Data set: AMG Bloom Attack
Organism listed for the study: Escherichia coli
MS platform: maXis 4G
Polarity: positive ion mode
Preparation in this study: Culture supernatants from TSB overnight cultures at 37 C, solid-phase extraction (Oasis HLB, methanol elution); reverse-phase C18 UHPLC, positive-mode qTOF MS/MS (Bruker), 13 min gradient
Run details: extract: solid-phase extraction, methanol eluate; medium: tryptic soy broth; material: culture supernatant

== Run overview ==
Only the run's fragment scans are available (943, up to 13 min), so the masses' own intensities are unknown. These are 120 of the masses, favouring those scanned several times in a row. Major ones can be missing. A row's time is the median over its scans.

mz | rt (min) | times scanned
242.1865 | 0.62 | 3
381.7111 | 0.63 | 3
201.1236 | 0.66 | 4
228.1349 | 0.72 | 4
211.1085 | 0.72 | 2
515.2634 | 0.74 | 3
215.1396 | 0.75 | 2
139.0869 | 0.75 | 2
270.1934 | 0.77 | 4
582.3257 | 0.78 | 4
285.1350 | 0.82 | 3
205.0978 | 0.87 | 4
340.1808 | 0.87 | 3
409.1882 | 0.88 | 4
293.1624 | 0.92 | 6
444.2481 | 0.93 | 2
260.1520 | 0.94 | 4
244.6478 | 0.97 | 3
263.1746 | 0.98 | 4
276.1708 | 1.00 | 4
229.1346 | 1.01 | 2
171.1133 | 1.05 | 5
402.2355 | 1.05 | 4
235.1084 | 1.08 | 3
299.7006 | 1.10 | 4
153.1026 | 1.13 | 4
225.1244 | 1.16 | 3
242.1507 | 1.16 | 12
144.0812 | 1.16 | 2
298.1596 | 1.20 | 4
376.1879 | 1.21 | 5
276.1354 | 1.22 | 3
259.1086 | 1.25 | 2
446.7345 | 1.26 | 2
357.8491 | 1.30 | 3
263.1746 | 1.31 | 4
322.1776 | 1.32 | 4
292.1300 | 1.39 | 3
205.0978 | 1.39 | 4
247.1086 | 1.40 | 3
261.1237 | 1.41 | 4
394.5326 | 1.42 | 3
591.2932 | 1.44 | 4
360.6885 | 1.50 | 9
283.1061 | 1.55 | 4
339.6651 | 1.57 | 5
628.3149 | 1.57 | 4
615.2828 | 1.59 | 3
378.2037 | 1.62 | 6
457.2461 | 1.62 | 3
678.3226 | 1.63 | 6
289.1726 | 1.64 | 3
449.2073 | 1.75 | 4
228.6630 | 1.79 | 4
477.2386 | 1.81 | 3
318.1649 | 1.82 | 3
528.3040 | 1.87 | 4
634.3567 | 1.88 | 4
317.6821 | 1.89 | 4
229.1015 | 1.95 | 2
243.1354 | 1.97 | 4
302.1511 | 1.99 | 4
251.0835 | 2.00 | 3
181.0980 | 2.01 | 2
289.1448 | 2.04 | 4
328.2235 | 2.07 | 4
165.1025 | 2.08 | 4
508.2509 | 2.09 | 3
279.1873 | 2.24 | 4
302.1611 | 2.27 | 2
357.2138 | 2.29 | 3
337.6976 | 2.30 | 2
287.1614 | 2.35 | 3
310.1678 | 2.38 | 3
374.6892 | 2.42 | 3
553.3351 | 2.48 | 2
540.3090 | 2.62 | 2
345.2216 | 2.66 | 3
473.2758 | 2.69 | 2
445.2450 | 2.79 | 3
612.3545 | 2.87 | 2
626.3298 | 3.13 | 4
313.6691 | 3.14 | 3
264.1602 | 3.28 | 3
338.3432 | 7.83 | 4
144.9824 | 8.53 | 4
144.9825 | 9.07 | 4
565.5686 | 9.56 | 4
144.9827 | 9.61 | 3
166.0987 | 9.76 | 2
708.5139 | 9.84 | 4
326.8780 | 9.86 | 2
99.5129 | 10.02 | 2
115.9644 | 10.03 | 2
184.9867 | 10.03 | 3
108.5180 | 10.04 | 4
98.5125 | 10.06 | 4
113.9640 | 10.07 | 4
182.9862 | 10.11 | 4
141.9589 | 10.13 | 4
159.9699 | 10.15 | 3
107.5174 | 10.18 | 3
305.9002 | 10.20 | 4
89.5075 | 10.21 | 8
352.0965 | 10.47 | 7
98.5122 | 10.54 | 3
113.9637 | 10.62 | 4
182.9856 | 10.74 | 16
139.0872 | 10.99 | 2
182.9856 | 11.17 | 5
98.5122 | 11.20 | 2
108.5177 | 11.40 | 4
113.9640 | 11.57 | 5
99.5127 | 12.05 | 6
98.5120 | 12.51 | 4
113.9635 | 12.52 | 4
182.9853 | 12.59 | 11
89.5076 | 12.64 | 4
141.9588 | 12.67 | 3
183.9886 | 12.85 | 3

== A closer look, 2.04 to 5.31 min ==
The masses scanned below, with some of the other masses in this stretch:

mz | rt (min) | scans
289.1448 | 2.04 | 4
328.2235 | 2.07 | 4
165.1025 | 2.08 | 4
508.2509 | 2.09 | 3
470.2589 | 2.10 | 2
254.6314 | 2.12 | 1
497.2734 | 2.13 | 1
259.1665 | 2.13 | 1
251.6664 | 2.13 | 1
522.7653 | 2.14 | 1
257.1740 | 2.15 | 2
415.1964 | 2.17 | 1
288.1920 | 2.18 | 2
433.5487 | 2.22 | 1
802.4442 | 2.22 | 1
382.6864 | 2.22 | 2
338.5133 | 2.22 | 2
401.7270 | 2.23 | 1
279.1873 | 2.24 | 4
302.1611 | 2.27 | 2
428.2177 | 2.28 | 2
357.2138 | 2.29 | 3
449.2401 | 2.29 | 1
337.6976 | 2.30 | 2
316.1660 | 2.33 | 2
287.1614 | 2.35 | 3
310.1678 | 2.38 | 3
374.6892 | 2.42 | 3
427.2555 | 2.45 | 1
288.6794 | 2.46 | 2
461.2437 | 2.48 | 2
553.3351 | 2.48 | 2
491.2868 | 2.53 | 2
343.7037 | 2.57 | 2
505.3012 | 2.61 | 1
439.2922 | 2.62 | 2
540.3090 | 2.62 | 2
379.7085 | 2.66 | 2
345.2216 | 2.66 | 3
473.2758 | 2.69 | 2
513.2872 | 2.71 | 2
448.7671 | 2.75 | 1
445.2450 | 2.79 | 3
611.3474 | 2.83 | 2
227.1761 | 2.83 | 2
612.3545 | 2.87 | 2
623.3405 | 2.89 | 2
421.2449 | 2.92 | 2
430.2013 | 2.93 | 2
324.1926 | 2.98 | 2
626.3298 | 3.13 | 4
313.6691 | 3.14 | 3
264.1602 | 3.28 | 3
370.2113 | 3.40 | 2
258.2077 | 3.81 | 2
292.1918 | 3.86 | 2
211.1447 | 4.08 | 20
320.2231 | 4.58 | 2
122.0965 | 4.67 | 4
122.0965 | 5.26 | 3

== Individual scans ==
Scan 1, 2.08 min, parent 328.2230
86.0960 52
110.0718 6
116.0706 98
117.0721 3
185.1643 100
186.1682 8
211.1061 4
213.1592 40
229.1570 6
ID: C16H30N3O4+; most likely C16H29N3O4 as [M+H]+. No structure assigned. Confidence 1.00. Class: Carboxylic acids and derivatives.
Chance of each structure for C16H29N3O4 [M+H]+:
  Val-Leu-Pro, CC(C)CC(NC(=O)C(N)C(C)C)C(=O)N1CCCC1C(=O)O 29%
  Val-Ile-Pro, CCC(C)C(NC(=O)C(N)C(C)C)C(=O)N1CCCC1C(=O)O 14%
  Ile-Val-Pro, CCC(C)C(N)C(=O)NC(C(=O)N1CCCC1C(=O)O)C(C)C 6%
  Leu-Val-Pro, CC(C)CC(N)C(=O)NC(C(=O)N1CCCC1C(=O)O)C(C)C 5%
  none of these 46%
Annotated peaks:
  86.0960 C5H12N+
  110.0718 C5H8N3+
  116.0706 C5H10NO2+
  185.1643 C10H21N2O+
  213.1592 C11H21N2O2+

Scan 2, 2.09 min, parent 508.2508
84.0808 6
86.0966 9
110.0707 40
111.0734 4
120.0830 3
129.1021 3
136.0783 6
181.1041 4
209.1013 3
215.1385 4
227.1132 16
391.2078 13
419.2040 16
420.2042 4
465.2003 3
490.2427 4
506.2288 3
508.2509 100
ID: C22H34N7O7+; most likely C22H33N7O7 as [M+H]+. No structure assigned. A better scan would help confirm this. Confidence 0.83.
Chance of each structure for C22H33N7O7 [M+H]+:
  CC(C)CC(NC(=O)CNC(=O)C1CCC(=O)N1)C(=O)NC(Cc1cnc[nH]1)C(=O)NC(C)C(=O)O (in silico) 10%
  CCC(C)C(NC(=O)CNC(=O)C1CCC(=O)N1)C(=O)NC(Cc1cnc[nH]1)C(=O)NC(C)C(=O)O (in silico) 6%
  none of these 84%
Annotated peaks:
  84.0808 C5H10N+
  86.0966 C5H12N+
  110.0707 C5H8N3+
  129.1021 C6H13N2O+
  215.1385 C10H19N2O3+
  391.2078 C18H27N6O4+
  419.2040 C19H27N6O5+ (C3H7NO2 lost)
  490.2427 C22H32N7O6+ (H2O lost)
  508.2509 C22H34N7O7+ (precursor)

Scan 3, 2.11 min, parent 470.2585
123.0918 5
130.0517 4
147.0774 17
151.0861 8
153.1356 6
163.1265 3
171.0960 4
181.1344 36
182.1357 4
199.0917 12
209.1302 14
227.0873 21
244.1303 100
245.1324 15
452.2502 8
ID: Ion formula probably C21H36N5O7+. This ion alone may not settle the call. Confidence 0.63.
Annotated peaks:
  123.0918 C7H11N2+
  147.0774 C5H11N2O3+
  151.0861 C8H11N2O+
  181.1344 C10H17N2O+
  199.0917 C5H15N2O6+
  209.1302 C16H17+
  452.2502 C21H34N5O6+ (H2O lost)

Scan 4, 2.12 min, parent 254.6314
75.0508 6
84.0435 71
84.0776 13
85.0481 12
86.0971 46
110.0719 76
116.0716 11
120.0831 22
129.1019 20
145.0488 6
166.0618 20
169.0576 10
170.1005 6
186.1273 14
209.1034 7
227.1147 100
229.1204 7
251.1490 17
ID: No confident match or formula.

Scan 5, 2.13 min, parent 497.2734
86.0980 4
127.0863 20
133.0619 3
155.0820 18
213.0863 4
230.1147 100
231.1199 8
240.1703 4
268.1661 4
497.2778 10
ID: Tentatively CCC(C)C(NC(=O)C1CCCN1C(=O)CN)C(=O)N1CCCC1C(=O)NC(CC(N)=O)C(=O)O or a related isomer (C22H36N6O7, [M+H]+). Confidence 0.52.
Annotated peaks:
  127.0863 C6H11N2O+
  155.0820 C7H11N2O2+
  240.1703 C12H22N3O2+

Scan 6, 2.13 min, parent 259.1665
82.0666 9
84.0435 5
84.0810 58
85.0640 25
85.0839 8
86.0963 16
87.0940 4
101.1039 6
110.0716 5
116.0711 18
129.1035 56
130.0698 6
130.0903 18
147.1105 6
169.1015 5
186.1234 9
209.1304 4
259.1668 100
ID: Ion formula probably C12H23N2O4+. Confidence 0.60.
Chance of each structure for C12H22N2O4 [M+H]+:
  N6-Cyclopentyloxycarbon-yl-lysine (Cyc), NC(CCCCNC(=O)OC1CCCC1)C(=O)O 15%
  NCCCCC(NC(=O)C1CCOCC1)C(=O)O (in silico) 4%
  none of these 81%
Annotated peaks:
  84.0435 C4H6NO+
  84.0810 C5H10N+
  85.0640 C5H9O+
  86.0963 C5H12N+
  116.0711 C5H10NO2+
  129.1035 C6H13N2O+
  259.1668 C12H23N2O4+ (precursor)

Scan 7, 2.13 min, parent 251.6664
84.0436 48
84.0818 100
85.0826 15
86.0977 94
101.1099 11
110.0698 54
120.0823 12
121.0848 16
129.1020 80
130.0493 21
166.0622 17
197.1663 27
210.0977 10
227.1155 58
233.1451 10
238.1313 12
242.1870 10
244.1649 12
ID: No annotation.

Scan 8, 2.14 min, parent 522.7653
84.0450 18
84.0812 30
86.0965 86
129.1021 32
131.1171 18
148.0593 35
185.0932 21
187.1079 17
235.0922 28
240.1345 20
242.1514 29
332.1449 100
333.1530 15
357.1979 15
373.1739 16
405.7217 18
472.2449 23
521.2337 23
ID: Fragments with one fitting formula: 86.0965 C5H12N+, 84.0812 C5H10N+, 84.0450 C4H6NO+. Often a marker: 86.0965 (leucine or isoleucine immonium), 84.0812 (lysine or pipecolate immonium), 84.0450 (glutamate or glutamine fragment); isomers are possible.

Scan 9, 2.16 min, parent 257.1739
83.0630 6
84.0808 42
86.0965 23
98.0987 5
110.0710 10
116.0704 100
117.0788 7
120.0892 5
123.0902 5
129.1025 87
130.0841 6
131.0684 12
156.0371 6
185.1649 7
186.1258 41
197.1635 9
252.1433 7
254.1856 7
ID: Fragments with one fitting formula: 86.0965 C5H12N+, 84.0808 C5H10N+. Often a marker: 86.0965 (leucine or isoleucine immonium), 84.0808 (lysine or pipecolate immonium); isomers are possible.

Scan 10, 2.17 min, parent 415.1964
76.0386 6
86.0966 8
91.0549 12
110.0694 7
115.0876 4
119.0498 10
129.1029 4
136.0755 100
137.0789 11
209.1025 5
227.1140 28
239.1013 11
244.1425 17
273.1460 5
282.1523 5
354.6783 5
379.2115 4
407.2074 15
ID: Fragments with one fitting formula: 86.0966 C5H12N+, 76.0386 C2H6NO2+.

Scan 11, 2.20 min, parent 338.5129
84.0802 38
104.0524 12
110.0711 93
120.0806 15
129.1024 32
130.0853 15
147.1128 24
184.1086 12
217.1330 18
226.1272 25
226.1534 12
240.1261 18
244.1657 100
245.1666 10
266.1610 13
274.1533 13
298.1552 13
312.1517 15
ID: Fragments with one fitting formula: 84.0802 C5H10N+. Often a marker: 84.0802 (lysine or pipecolate immonium); isomers are possible.

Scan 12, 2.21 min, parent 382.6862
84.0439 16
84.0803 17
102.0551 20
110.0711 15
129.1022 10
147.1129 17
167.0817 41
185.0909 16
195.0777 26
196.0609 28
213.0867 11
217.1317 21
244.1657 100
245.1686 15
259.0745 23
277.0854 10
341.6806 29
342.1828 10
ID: Fragments with one fitting formula: 102.0551 C4H8NO2+, 84.0803 C5H10N+. Often a marker: 84.0803 (lysine or pipecolate immonium); isomers are possible.

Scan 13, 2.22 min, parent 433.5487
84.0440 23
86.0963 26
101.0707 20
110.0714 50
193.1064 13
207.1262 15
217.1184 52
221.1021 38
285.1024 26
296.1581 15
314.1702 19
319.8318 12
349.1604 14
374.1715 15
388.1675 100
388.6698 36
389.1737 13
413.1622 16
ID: Fragments with one fitting formula: 101.0707 C4H9N2O+, 86.0963 C5H12N+. Often a marker: 86.0963 (leucine or isoleucine immonium); isomers are possible.

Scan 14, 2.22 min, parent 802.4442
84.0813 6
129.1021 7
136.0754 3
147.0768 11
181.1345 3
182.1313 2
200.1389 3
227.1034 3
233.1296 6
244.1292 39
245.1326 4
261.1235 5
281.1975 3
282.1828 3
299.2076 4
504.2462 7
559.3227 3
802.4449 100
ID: Tentatively CC(NC(=O)C(N)CCCCN)C(=O)NC(C(=O)N1CCCC1C(=O)NC(Cc1ccc(O)cc1)C(=O)N1CCCC1C(=O)NC(CCC(N)=O)C(=O)O)C(C)C or a related isomer (C38H59N9O10, [M+H]+). Confidence 0.56. Class: Carboxylic acids and derivatives.
Annotated peaks:
  84.0813 C5H10N+
  129.1021 C6H13N2O+
  136.0754 C8H10NO+
  147.0768 C5H11N2O3+
  181.1345 C10H17N2O+
  200.1389 C9H18N3O2+
  299.2076 C14H27N4O3+
  802.4449 C38H60N9O10+ (precursor)

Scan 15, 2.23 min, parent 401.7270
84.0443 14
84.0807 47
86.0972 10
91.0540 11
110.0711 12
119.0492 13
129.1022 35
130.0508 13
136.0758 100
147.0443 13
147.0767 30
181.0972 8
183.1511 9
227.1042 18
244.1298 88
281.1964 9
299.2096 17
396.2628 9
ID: Fragments with one fitting formula: 86.0972 C5H12N+, 84.0807 C5H10N+. Often a marker: 84.0807 (lysine or pipecolate immonium); isomers are possible.

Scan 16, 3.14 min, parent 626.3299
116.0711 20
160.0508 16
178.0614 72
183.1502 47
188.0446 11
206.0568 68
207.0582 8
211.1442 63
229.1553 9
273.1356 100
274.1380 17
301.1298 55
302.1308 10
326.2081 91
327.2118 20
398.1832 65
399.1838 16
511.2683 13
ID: C31H44N7O7+; most likely C31H43N7O7 as [M+H]+. No structure assigned. Confidence 0.96.
Annotated peaks:
  116.0711 C5H10NO2+
  160.0508 C8H6N3O+
  178.0614 C8H8N3O2+
  183.1502 C10H19N2O+
  188.0446 C9H6N3O2+
  211.1442 C11H19N2O2+
  229.1553 C11H21N2O3+
  398.1832 C20H24N5O4+

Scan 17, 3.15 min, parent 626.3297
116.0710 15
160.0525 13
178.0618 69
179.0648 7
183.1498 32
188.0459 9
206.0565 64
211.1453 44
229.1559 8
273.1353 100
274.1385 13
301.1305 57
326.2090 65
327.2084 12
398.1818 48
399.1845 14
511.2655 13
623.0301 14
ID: C31H44N7O7+; most likely C31H43N7O7 as [M+H]+. No structure assigned. Confidence 0.96.
Annotated peaks:
  116.0710 C5H10NO2+
  178.0618 C8H8N3O2+
  183.1498 C10H19N2O+
  188.0459 C9H6N3O2+
  206.0565 C9H8N3O3+
  211.1453 C11H19N2O2+
  398.1818 C20H24N5O4+

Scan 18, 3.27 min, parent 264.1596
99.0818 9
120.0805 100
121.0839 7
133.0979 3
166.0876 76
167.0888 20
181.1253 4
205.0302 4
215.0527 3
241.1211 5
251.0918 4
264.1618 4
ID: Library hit: Phe-C6:0; C15H21NO3; [M+H]+; CCCCCC(=O)NC(Cc1ccccc1)C(=O)O.
Annotated peaks:
  99.0818 C6H11O+ (*C(=O)CCCCC)
  120.0805 C8H10N+ phenylalanine immonium
  264.1618 C15H22NO3+ (precursor)

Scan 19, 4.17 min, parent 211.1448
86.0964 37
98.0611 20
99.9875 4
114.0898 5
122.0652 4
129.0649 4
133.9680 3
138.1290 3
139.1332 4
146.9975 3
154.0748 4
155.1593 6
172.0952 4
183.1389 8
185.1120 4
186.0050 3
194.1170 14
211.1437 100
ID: Ion formula C11H19N2O2+; adduct and structure open. Confidence 0.98.
Chance of each structure for C11H18N2O2 [M+H]+:
  Cyclo(proline-leucine), CC(C)CC1NC(=O)C2CCCN2C1=O 16%
  none of these 84%
Annotated peaks:
  86.0964 C5H12N+
  98.0611 C5H8NO+
  114.0898 C6H12NO+ (C5H7NO lost)
  129.0649 C5H9N2O2+ (C6H10 lost)
  138.1290 C9H16N+ (C2H3NO2 lost)
  194.1170 C11H16NO2+ (NH3 lost)
  211.1437 C11H19N2O2+ (precursor)

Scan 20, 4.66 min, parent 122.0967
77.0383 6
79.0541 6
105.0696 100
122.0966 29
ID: Ion formula C8H12N+; adduct and structure open. Confidence 1.00.
Annotated peaks:
  77.0383 C6H5+ (C2H7N lost)
  79.0541 C6H7+ (C2H5N lost)
  105.0696 C8H9+ (NH3 lost)
  122.0966 C8H12N+ (precursor)

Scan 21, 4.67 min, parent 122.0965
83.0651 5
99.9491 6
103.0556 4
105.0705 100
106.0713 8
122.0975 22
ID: Ion formula C8H12N+; adduct and structure open. Confidence 1.00.
Annotated peaks:
  105.0705 C8H9+ (NH3 lost)
  122.0975 C8H12N+ (precursor)

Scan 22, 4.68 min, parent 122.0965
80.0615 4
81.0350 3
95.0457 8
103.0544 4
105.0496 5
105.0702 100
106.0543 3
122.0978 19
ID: Ion formula C8H12N+; adduct and structure open. Confidence 1.00.
Annotated peaks:
  105.0702 C8H9+ (NH3 lost)
  122.0978 C8H12N+ (precursor)

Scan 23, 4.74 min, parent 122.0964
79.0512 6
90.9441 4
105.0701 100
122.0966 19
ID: Ion formula C8H12N+; adduct and structure open. Confidence 0.99.
Annotated peaks:
  105.0701 C8H9+ (NH3 lost)
  122.0966 C8H12N+ (precursor)

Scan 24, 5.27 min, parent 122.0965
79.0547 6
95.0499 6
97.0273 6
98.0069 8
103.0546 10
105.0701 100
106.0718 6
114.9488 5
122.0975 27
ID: Ion formula C8H12N+; adduct and structure open. A better scan would help confirm this. Confidence 0.98.
Annotated peaks:
  79.0547 C6H7+ (C2H5N lost)
  105.0701 C8H9+ (NH3 lost)
  122.0975 C8H12N+ (precursor)

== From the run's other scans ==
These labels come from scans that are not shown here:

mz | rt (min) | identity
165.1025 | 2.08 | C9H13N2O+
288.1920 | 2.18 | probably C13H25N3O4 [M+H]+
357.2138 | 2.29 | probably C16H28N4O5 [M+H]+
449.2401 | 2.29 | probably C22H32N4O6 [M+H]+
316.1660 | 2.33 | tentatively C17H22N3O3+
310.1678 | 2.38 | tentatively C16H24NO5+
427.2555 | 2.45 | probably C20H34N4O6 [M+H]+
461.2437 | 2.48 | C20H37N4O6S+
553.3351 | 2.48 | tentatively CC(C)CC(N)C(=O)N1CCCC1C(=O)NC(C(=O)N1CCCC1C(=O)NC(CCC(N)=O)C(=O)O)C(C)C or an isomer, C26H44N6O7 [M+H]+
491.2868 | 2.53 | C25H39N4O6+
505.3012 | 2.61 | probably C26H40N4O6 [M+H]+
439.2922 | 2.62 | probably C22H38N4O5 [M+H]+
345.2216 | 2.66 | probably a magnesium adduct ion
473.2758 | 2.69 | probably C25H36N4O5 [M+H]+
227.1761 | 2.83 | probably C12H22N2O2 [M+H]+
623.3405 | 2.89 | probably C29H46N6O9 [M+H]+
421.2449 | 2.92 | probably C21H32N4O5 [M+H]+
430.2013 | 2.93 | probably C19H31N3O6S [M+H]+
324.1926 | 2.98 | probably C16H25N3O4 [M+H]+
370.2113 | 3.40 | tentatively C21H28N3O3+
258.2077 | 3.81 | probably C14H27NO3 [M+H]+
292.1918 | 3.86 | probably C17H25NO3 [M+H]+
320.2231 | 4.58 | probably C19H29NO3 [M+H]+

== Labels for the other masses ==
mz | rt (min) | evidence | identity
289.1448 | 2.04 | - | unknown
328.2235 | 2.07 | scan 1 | probably C16H29N3O4 [M+H]+
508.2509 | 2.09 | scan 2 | probably C22H33N7O7 [M+H]+
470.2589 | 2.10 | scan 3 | tentatively C21H36N5O7+
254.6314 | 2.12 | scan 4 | unknown
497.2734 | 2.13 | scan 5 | tentatively CCC(C)C(NC(=O)C1CCCN1C(=O)CN)C(=O)N1CCCC1C(=O)NC(CC(N)=O)C(=O)O or an isomer, C22H36N6O7 [M+H]+
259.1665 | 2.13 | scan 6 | tentatively C12H23N2O4+
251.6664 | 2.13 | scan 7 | unknown
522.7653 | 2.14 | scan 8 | unknown
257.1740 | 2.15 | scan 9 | unknown
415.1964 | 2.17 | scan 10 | unknown
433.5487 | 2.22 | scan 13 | unknown
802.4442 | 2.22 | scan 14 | tentatively CC(NC(=O)C(N)CCCCN)C(=O)NC(C(=O)N1CCCC1C(=O)NC(Cc1ccc(O)cc1)C(=O)N1CCCC1C(=O)NC(CCC(N)=O)C(=O)O)C(C)C or an isomer, C38H59N9O10 [M+H]+
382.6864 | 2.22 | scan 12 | unknown
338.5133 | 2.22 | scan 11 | unknown
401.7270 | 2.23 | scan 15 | unknown
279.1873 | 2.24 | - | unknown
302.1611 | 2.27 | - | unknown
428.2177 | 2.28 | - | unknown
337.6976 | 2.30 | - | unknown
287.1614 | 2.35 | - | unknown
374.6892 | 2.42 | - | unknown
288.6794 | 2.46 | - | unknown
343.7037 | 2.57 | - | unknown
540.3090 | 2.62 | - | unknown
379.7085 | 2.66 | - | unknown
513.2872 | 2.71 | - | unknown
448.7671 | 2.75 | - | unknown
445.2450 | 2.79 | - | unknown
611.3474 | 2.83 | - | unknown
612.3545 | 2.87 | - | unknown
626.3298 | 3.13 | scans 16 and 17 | probably C31H43N7O7 [M+H]+
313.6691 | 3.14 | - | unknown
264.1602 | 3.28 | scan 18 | putatively Phe-C6:0, C15H21NO3 [M+H]+
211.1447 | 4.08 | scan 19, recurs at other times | C11H19N2O2+ (perhaps background, or a peak's tail)
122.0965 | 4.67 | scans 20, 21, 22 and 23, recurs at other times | C8H12N+ (perhaps background, or a peak's tail)
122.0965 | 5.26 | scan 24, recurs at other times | probably C8H12N+ (perhaps background, or a peak's tail)